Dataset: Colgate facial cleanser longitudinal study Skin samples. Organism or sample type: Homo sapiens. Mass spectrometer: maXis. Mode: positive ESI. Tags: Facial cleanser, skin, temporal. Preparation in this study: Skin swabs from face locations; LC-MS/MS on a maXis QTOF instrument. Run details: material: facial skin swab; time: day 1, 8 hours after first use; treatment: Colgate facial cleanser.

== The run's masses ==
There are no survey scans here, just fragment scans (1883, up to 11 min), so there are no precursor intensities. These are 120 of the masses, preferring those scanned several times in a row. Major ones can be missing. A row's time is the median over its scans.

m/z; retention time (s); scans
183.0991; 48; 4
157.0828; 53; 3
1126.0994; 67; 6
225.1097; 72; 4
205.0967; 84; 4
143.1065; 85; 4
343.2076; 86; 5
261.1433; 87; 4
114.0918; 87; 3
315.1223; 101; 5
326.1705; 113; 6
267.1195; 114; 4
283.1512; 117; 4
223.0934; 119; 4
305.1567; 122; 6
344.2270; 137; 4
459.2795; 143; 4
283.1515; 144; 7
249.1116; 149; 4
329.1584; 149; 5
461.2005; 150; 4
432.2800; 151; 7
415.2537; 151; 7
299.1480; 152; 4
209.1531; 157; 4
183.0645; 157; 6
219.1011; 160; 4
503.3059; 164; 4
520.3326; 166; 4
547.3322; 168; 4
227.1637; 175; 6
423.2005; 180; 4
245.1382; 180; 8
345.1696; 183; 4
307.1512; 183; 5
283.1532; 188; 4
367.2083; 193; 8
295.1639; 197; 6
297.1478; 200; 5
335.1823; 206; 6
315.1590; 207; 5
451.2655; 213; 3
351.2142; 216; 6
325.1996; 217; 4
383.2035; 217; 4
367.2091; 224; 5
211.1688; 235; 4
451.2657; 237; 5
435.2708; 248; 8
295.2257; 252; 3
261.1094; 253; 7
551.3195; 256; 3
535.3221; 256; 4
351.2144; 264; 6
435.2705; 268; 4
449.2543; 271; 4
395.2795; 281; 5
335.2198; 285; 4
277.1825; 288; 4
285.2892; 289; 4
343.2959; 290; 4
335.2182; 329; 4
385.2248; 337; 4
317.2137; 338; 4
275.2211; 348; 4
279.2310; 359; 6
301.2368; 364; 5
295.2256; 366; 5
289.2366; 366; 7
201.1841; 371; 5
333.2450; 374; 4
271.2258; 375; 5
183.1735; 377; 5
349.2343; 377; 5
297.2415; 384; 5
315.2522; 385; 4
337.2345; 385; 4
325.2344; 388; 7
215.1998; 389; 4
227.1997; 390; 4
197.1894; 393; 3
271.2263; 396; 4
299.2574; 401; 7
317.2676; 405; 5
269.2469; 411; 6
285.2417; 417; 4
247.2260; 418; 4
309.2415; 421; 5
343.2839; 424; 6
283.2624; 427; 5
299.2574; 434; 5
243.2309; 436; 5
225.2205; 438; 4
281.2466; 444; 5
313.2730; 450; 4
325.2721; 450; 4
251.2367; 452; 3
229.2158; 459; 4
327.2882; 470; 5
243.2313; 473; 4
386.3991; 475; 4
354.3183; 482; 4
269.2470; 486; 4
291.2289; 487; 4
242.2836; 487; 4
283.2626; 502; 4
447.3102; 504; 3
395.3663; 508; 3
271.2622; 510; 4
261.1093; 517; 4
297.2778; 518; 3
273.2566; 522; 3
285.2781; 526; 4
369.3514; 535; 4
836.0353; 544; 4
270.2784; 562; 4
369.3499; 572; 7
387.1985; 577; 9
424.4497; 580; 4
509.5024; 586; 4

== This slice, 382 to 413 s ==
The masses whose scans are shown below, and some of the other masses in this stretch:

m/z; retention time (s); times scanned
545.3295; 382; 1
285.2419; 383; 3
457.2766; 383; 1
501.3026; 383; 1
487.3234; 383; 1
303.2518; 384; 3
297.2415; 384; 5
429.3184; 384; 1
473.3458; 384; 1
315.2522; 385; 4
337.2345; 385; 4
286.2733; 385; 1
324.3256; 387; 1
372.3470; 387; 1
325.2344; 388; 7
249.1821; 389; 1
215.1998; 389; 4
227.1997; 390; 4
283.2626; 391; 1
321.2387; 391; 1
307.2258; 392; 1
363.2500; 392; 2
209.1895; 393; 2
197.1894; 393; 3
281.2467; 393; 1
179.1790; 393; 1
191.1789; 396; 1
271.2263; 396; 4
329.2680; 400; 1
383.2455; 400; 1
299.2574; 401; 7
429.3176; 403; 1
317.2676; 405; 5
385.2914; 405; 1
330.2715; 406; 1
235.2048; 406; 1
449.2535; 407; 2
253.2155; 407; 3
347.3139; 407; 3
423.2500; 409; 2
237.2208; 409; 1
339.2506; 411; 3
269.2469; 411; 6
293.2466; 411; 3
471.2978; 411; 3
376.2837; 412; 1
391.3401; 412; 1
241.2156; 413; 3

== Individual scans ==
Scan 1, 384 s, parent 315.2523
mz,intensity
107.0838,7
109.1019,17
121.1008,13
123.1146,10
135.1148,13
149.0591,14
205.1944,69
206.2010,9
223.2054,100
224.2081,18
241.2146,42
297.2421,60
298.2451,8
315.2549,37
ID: Likely formula C18H34O4 ([M+H]+, ion C18H35O4+). Confidence 0.95. Likely class: Glycerolipids.
Peak assignments:
  109.1019 = C8H13+
  121.1008 = C9H13+
  205.1944 = C15H25+
  223.2054 = C15H27O+
  241.2146 = C15H29O2+
  297.2421 = C18H33O3+
  315.2549 = precursor

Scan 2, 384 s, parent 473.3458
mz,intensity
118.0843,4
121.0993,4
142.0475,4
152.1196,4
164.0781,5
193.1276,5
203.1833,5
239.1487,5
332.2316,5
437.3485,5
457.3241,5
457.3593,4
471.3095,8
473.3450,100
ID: Best ion formula, uncertain: C26H49O7+. This scan alone may not settle the call.

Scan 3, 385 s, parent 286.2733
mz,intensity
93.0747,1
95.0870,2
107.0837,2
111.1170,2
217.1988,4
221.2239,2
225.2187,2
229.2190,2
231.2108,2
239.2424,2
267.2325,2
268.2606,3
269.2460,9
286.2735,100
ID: Likely formula C17H35NO2 ([M+H]+, ion C17H36NO2+).

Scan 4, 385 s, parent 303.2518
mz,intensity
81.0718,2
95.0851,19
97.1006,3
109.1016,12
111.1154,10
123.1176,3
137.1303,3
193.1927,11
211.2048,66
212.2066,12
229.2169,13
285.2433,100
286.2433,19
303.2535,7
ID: [M+H]+ of C17H34O4. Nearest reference: MG 14:0; the fit is partial. (monoacylglycerol).
Peak assignments:
  95.0851 = C7H11+
  97.1006 = C7H13+
  109.1016 = C8H13+
  111.1154 = C8H15+
  123.1176 = C9H15+
  211.2048 = C14H27O+
  229.2169 = C14H29O2+
  285.2433 = C17H33O3+
  303.2535 = precursor

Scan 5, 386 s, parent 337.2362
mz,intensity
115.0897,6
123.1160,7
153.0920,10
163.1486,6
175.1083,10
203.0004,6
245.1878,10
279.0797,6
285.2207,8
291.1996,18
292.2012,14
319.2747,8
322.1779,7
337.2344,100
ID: Comes out with scan 1, and the two masses fit one molecule, C18H34O4, as [M+H]+ there and [M+Na]+ here. The ion is then C18H34NaO4+.

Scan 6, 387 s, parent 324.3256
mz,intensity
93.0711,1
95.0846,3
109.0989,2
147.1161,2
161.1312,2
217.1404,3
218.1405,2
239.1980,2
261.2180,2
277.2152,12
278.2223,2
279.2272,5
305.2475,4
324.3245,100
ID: Best ion formula, uncertain: C21H42NO+. This scan alone may not settle the call.

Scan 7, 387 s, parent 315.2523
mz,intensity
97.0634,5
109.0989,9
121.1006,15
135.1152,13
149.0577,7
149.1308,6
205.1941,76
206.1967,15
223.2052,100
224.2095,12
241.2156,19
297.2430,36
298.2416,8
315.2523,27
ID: Likely formula C18H34O4 ([M+H]+, ion C18H35O4+). Confidence 0.93. Likely class: Glycerolipids.
Peak assignments:
  97.0634 = C6H9O+
  121.1006 = C9H13+
  135.1152 = C10H15+
  149.1308 = C11H17+
  205.1941 = C15H25+
  223.2052 = C15H27O+
  241.2156 = C15H29O2+
  297.2430 = C18H33O3+
  315.2523 = precursor

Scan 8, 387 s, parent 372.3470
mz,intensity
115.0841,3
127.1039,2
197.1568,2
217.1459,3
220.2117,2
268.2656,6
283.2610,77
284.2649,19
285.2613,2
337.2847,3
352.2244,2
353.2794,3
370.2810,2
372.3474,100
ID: Best ion formula, uncertain: C22H46NO3+. This scan alone may not settle the call. Confidence 0.69.
Structure candidates for C22H46NO3 [M]+, most likely first:
  2-hexadecanoyloxyethyl-(2-hydroxyethyl)-dimethylazanium, CCCCCCCCCCCCCCCC(=O)OCC[N+](C)(C)CCO, p=0.31
  not listed, p=0.69
Peak assignments:
  283.2610 = C18H35O2+
  372.3474 = precursor

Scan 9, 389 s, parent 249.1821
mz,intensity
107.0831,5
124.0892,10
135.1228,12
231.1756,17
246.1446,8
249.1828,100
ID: The ion is C14H26NaO2+. This ion alone may not settle the call.

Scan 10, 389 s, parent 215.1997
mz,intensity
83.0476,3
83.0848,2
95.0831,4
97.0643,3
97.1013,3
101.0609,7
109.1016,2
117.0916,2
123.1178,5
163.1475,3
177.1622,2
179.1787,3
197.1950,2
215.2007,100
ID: The ion is C13H27O2+. This scan alone may not settle the call.

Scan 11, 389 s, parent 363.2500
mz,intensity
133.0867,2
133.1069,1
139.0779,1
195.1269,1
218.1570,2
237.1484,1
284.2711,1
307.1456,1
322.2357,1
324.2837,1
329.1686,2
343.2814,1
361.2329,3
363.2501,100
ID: Best ion formula, uncertain: C20H36NaO4+. This scan alone may not settle the call.

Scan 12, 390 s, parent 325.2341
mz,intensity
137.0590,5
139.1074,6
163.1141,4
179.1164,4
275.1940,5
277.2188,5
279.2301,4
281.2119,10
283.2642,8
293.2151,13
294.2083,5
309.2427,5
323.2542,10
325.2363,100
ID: Appears at about the same time as scan 4, and together they fit one molecule, C17H34O4, as [M+H]+ there and [M+Na]+ here. Going by this scan only: Best ion formula, uncertain: C19H33O4+. This scan alone may not settle the call.

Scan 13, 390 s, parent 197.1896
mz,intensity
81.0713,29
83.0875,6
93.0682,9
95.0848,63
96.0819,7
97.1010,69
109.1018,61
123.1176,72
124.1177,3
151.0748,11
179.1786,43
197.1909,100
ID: The ion is C13H25O+. Confidence 1.00.
Peak assignments:
  95.0848 = C7H11+
  97.1010 = C7H13+
  109.1018 = C8H13+
  123.1176 = C9H15+
  179.1786 = C13H23+
  197.1909 = precursor

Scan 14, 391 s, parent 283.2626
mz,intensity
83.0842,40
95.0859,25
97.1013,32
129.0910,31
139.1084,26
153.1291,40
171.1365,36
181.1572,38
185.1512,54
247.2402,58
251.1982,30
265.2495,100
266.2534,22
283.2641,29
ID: The ion is C18H35O2+.

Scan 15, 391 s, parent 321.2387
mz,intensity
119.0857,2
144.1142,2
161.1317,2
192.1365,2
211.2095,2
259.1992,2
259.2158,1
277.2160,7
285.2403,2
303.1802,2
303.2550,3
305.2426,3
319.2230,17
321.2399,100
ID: Best ion formula, uncertain: C18H34NaO3+. This scan alone may not settle the call.

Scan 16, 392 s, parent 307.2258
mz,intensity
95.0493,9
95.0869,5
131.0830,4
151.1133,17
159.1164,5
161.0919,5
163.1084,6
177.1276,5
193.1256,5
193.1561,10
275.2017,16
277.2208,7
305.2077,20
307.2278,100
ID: Best ion formula, uncertain: C19H31O3+.

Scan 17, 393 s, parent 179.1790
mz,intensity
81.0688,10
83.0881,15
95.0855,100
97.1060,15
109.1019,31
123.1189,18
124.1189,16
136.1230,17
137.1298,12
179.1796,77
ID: The ion is C13H23+. Confidence 1.00.
Peak assignments:
  81.0688 = C6H9+
  95.0855 = C7H11+
  109.1019 = C8H13+
  179.1796 = precursor

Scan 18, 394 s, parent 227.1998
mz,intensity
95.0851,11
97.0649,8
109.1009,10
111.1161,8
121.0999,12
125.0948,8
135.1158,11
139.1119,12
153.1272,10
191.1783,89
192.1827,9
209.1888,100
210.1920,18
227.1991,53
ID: [M+H]+ of C14H26O2; a weak lead is delta-Tetradecalactone, CCCCCCCCCC1CCCC(=O)O1 or something close to it. Confidence 0.51. Likely class: Lactones.
Structure candidates for C14H26O2 [M+H]+, most likely first:
  delta-Tetradecalactone, CCCCCCCCCC1CCCC(=O)O1, p=0.36
  gamma-Tetradecalactone, CCCCCCCCCCC1CCC(=O)O1, p=0.07
  8-heptyloxocan-2-one, CCCCCCCC1CCCCCC(=O)O1, p=0.04
  not listed, p=0.53
Peak assignments:
  95.0851 = C7H11+
  97.0649 = C6H9O+
  109.1009 = C8H13+
  111.1161 = C8H15+
  121.0999 = C9H13+
  125.0948 = C8H13O+
  139.1119 = C9H15O+
  153.1272 = C10H17O+
  191.1783 = C14H23+
  209.1888 = C14H25O+
  227.1991 = precursor

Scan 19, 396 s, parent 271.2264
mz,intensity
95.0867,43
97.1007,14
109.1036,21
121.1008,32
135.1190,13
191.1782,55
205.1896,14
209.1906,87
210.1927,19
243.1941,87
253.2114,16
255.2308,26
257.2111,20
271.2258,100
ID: The ion is C16H31O3+. Confidence 0.99.
Peak assignments:
  97.1007 = C7H13+
  121.1008 = C9H13+
  191.1782 = C14H23+
  209.1906 = C14H25O+
  243.1941 = C14H27O3+
  257.2111 = C15H29O3+
  271.2258 = precursor

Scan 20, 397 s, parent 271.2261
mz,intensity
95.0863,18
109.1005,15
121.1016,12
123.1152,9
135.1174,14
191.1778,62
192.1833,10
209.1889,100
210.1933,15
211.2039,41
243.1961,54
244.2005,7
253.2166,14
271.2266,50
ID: The ion is C16H31O3+. Confidence 0.99.
Peak assignments:
  95.0863 = C7H11+
  109.1005 = C8H13+
  121.1016 = C9H13+
  123.1152 = C9H15+
  135.1174 = C10H15+
  191.1778 = C14H23+
  209.1889 = C14H25O+
  211.2039 = C14H27O+
  243.1961 = C14H27O3+
  253.2166 = C16H29O2+
  271.2266 = precursor

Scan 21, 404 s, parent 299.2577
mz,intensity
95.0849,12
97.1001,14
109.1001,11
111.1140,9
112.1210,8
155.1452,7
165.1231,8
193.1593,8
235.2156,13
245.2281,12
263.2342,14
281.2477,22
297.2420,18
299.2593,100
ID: The ion is C18H35O3+.

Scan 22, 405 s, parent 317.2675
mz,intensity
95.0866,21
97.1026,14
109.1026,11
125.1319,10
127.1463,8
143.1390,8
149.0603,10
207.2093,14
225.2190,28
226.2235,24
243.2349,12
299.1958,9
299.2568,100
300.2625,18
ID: Likely formula C18H36O4 ([M+H]+, ion C18H37O4+). This scan alone may not settle the call. Confidence 0.89.
Peak assignments:
  125.1319 = C9H17+
  207.2093 = C15H27+
  225.2190 = C15H29O+
  299.2568 = C18H35O3+

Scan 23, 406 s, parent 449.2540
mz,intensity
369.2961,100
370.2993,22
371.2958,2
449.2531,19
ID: [M+Na]+ of C20H42O7S; probably 2-[2-(2-tetradecoxyethoxy)ethoxy]ethyl hydrogen sulfate, CCCCCCCCCCCCCCOCCOCCOCCOS(=O)(=O)O or a near isomer. Confidence 0.79. Likely class: Organic sulfuric acids and derivatives.
Peak assignments:
  369.2961 = C20H42NaO4+
  449.2531 = precursor

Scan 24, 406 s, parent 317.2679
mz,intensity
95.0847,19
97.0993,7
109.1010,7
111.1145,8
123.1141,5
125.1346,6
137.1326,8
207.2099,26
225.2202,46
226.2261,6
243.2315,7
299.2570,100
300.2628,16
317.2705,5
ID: Probably MG 15:0, C18H36O4, as [M+H]+. Confidence 0.81.
Peak assignments:
  95.0847 = C7H11+
  109.1010 = C8H13+
  137.1326 = C10H17+
  207.2099 = C15H27+
  225.2202 = C15H29O+
  243.2315 = C15H31O2+
  299.2570 = C18H35O3+
  317.2705 = precursor

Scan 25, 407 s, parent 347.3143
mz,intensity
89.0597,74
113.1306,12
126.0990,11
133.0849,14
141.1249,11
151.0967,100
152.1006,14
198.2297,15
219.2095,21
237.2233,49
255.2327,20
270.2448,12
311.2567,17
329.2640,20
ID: Likely formula C20H42O4 ([M+H]+, ion C20H43O4+).

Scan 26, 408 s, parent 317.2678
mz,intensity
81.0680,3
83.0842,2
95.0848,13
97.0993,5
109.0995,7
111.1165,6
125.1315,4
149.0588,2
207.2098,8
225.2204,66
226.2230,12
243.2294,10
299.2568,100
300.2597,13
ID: Probably MG 15:0, C18H36O4, as [M+H]+. Confidence 0.81.
Peak assignments:
  95.0848 = C7H11+
  111.1165 = C8H15+
  207.2098 = C15H27+
  225.2204 = C15H29O+
  243.2294 = C15H31O2+
  299.2568 = C18H35O3+

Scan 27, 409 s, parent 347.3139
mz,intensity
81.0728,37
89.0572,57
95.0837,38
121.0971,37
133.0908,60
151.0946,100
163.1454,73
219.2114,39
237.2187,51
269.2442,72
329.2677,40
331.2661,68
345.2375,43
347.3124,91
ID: The ion is C20H43O4+. This scan alone may not settle the call. Much of the strong signal is not assigned to this ion.

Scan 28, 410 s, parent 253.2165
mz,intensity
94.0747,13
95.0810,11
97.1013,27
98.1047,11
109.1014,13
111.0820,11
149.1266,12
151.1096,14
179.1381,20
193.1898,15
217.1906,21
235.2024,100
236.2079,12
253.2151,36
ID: The ion is C16H29O2+.

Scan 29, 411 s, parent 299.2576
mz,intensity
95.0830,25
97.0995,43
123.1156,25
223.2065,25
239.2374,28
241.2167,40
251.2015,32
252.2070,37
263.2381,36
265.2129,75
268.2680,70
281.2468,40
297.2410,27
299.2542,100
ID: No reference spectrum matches. No confident formula. Losses from the precursor: H2O to 281.2468, C2H4O2 to 239.2374.

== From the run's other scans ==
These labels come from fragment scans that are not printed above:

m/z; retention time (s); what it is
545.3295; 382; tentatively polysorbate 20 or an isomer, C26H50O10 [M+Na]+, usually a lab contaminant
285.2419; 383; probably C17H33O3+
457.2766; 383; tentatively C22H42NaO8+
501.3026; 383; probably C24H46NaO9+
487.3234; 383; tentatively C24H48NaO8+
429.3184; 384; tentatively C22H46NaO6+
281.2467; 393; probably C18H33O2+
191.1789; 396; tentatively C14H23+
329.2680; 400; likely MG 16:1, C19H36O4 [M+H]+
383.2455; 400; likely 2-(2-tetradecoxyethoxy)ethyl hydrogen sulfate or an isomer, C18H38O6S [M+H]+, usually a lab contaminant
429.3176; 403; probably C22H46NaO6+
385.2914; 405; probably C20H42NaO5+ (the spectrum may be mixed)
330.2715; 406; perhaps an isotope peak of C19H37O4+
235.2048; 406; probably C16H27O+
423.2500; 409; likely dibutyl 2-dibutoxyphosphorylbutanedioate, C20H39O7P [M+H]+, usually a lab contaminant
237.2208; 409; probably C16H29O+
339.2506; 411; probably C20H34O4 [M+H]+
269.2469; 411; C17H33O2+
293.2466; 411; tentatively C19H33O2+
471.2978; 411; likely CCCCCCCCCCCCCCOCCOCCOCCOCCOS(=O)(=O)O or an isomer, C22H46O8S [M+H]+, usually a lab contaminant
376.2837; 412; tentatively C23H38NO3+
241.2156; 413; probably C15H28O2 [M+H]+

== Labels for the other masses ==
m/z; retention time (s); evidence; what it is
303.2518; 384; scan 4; tentatively MG 14:0 or an isomer, C17H34O4 [M+H]+
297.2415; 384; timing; probably [M+H-H2O]+ of the molecule that gives 315.2522 (C18H34O4)
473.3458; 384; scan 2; tentatively C26H49O7+
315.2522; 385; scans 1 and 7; probably C18H34O4 [M+H]+
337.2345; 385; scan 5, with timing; probably [M+Na]+ of the molecule that gives 315.2522 (C18H34O4)
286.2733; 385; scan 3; probably C17H35NO2 [M+H]+
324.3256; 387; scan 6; tentatively C21H42NO+
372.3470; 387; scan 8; tentatively C22H46NO3+
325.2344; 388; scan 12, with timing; tentatively C19H33O4+, though it may just be [M+Na]+ of the molecule that gives 303.2518 (tentatively MG 14:0 or an isomer)
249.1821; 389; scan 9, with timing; probably [M+Na]+ of the molecule that gives 227.1997 (tentatively delta-Tetradecalactone or an isomer)
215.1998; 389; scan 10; probably C13H27O2+
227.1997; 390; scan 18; tentatively delta-Tetradecalactone or an isomer, C14H26O2 [M+H]+
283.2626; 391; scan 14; probably C18H35O2+
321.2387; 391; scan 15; tentatively C18H34NaO3+
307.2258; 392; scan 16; tentatively C19H31O3+
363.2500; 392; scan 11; tentatively C20H36NaO4+
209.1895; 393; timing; probably [M+H-H2O]+ of the molecule that gives 227.1997 (tentatively delta-Tetradecalactone or an isomer)
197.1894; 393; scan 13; C13H25O+
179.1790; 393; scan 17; C13H23+
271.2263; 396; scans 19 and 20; C16H31O3+
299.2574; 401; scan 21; probably C18H35O3+
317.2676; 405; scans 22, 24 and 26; likely MG 15:0, C18H36O4 [M+H]+
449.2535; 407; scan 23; likely 2-[2-(2-tetradecoxyethoxy)ethoxy]ethyl hydrogen sulfate or an isomer, C20H42O7S [M+Na]+, usually a lab contaminant
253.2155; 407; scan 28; probably C16H29O2+
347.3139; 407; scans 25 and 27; probably C20H42O4 [M+H]+
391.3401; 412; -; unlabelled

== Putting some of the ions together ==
- At 385 s, 3 masses probably come from one molecule, C18H34O4: 315.2522 [M+H]+, 337.2345 [M+Na]+ and 297.2415 [M+H-H2O]+.
- At 390 s, 3 masses probably come from one molecule, tentatively delta-Tetradecalactone or an isomer (C14H26O2): 227.1997 [M+H]+, 249.1821 [M+Na]+ and 209.1895 [M+H-H2O]+.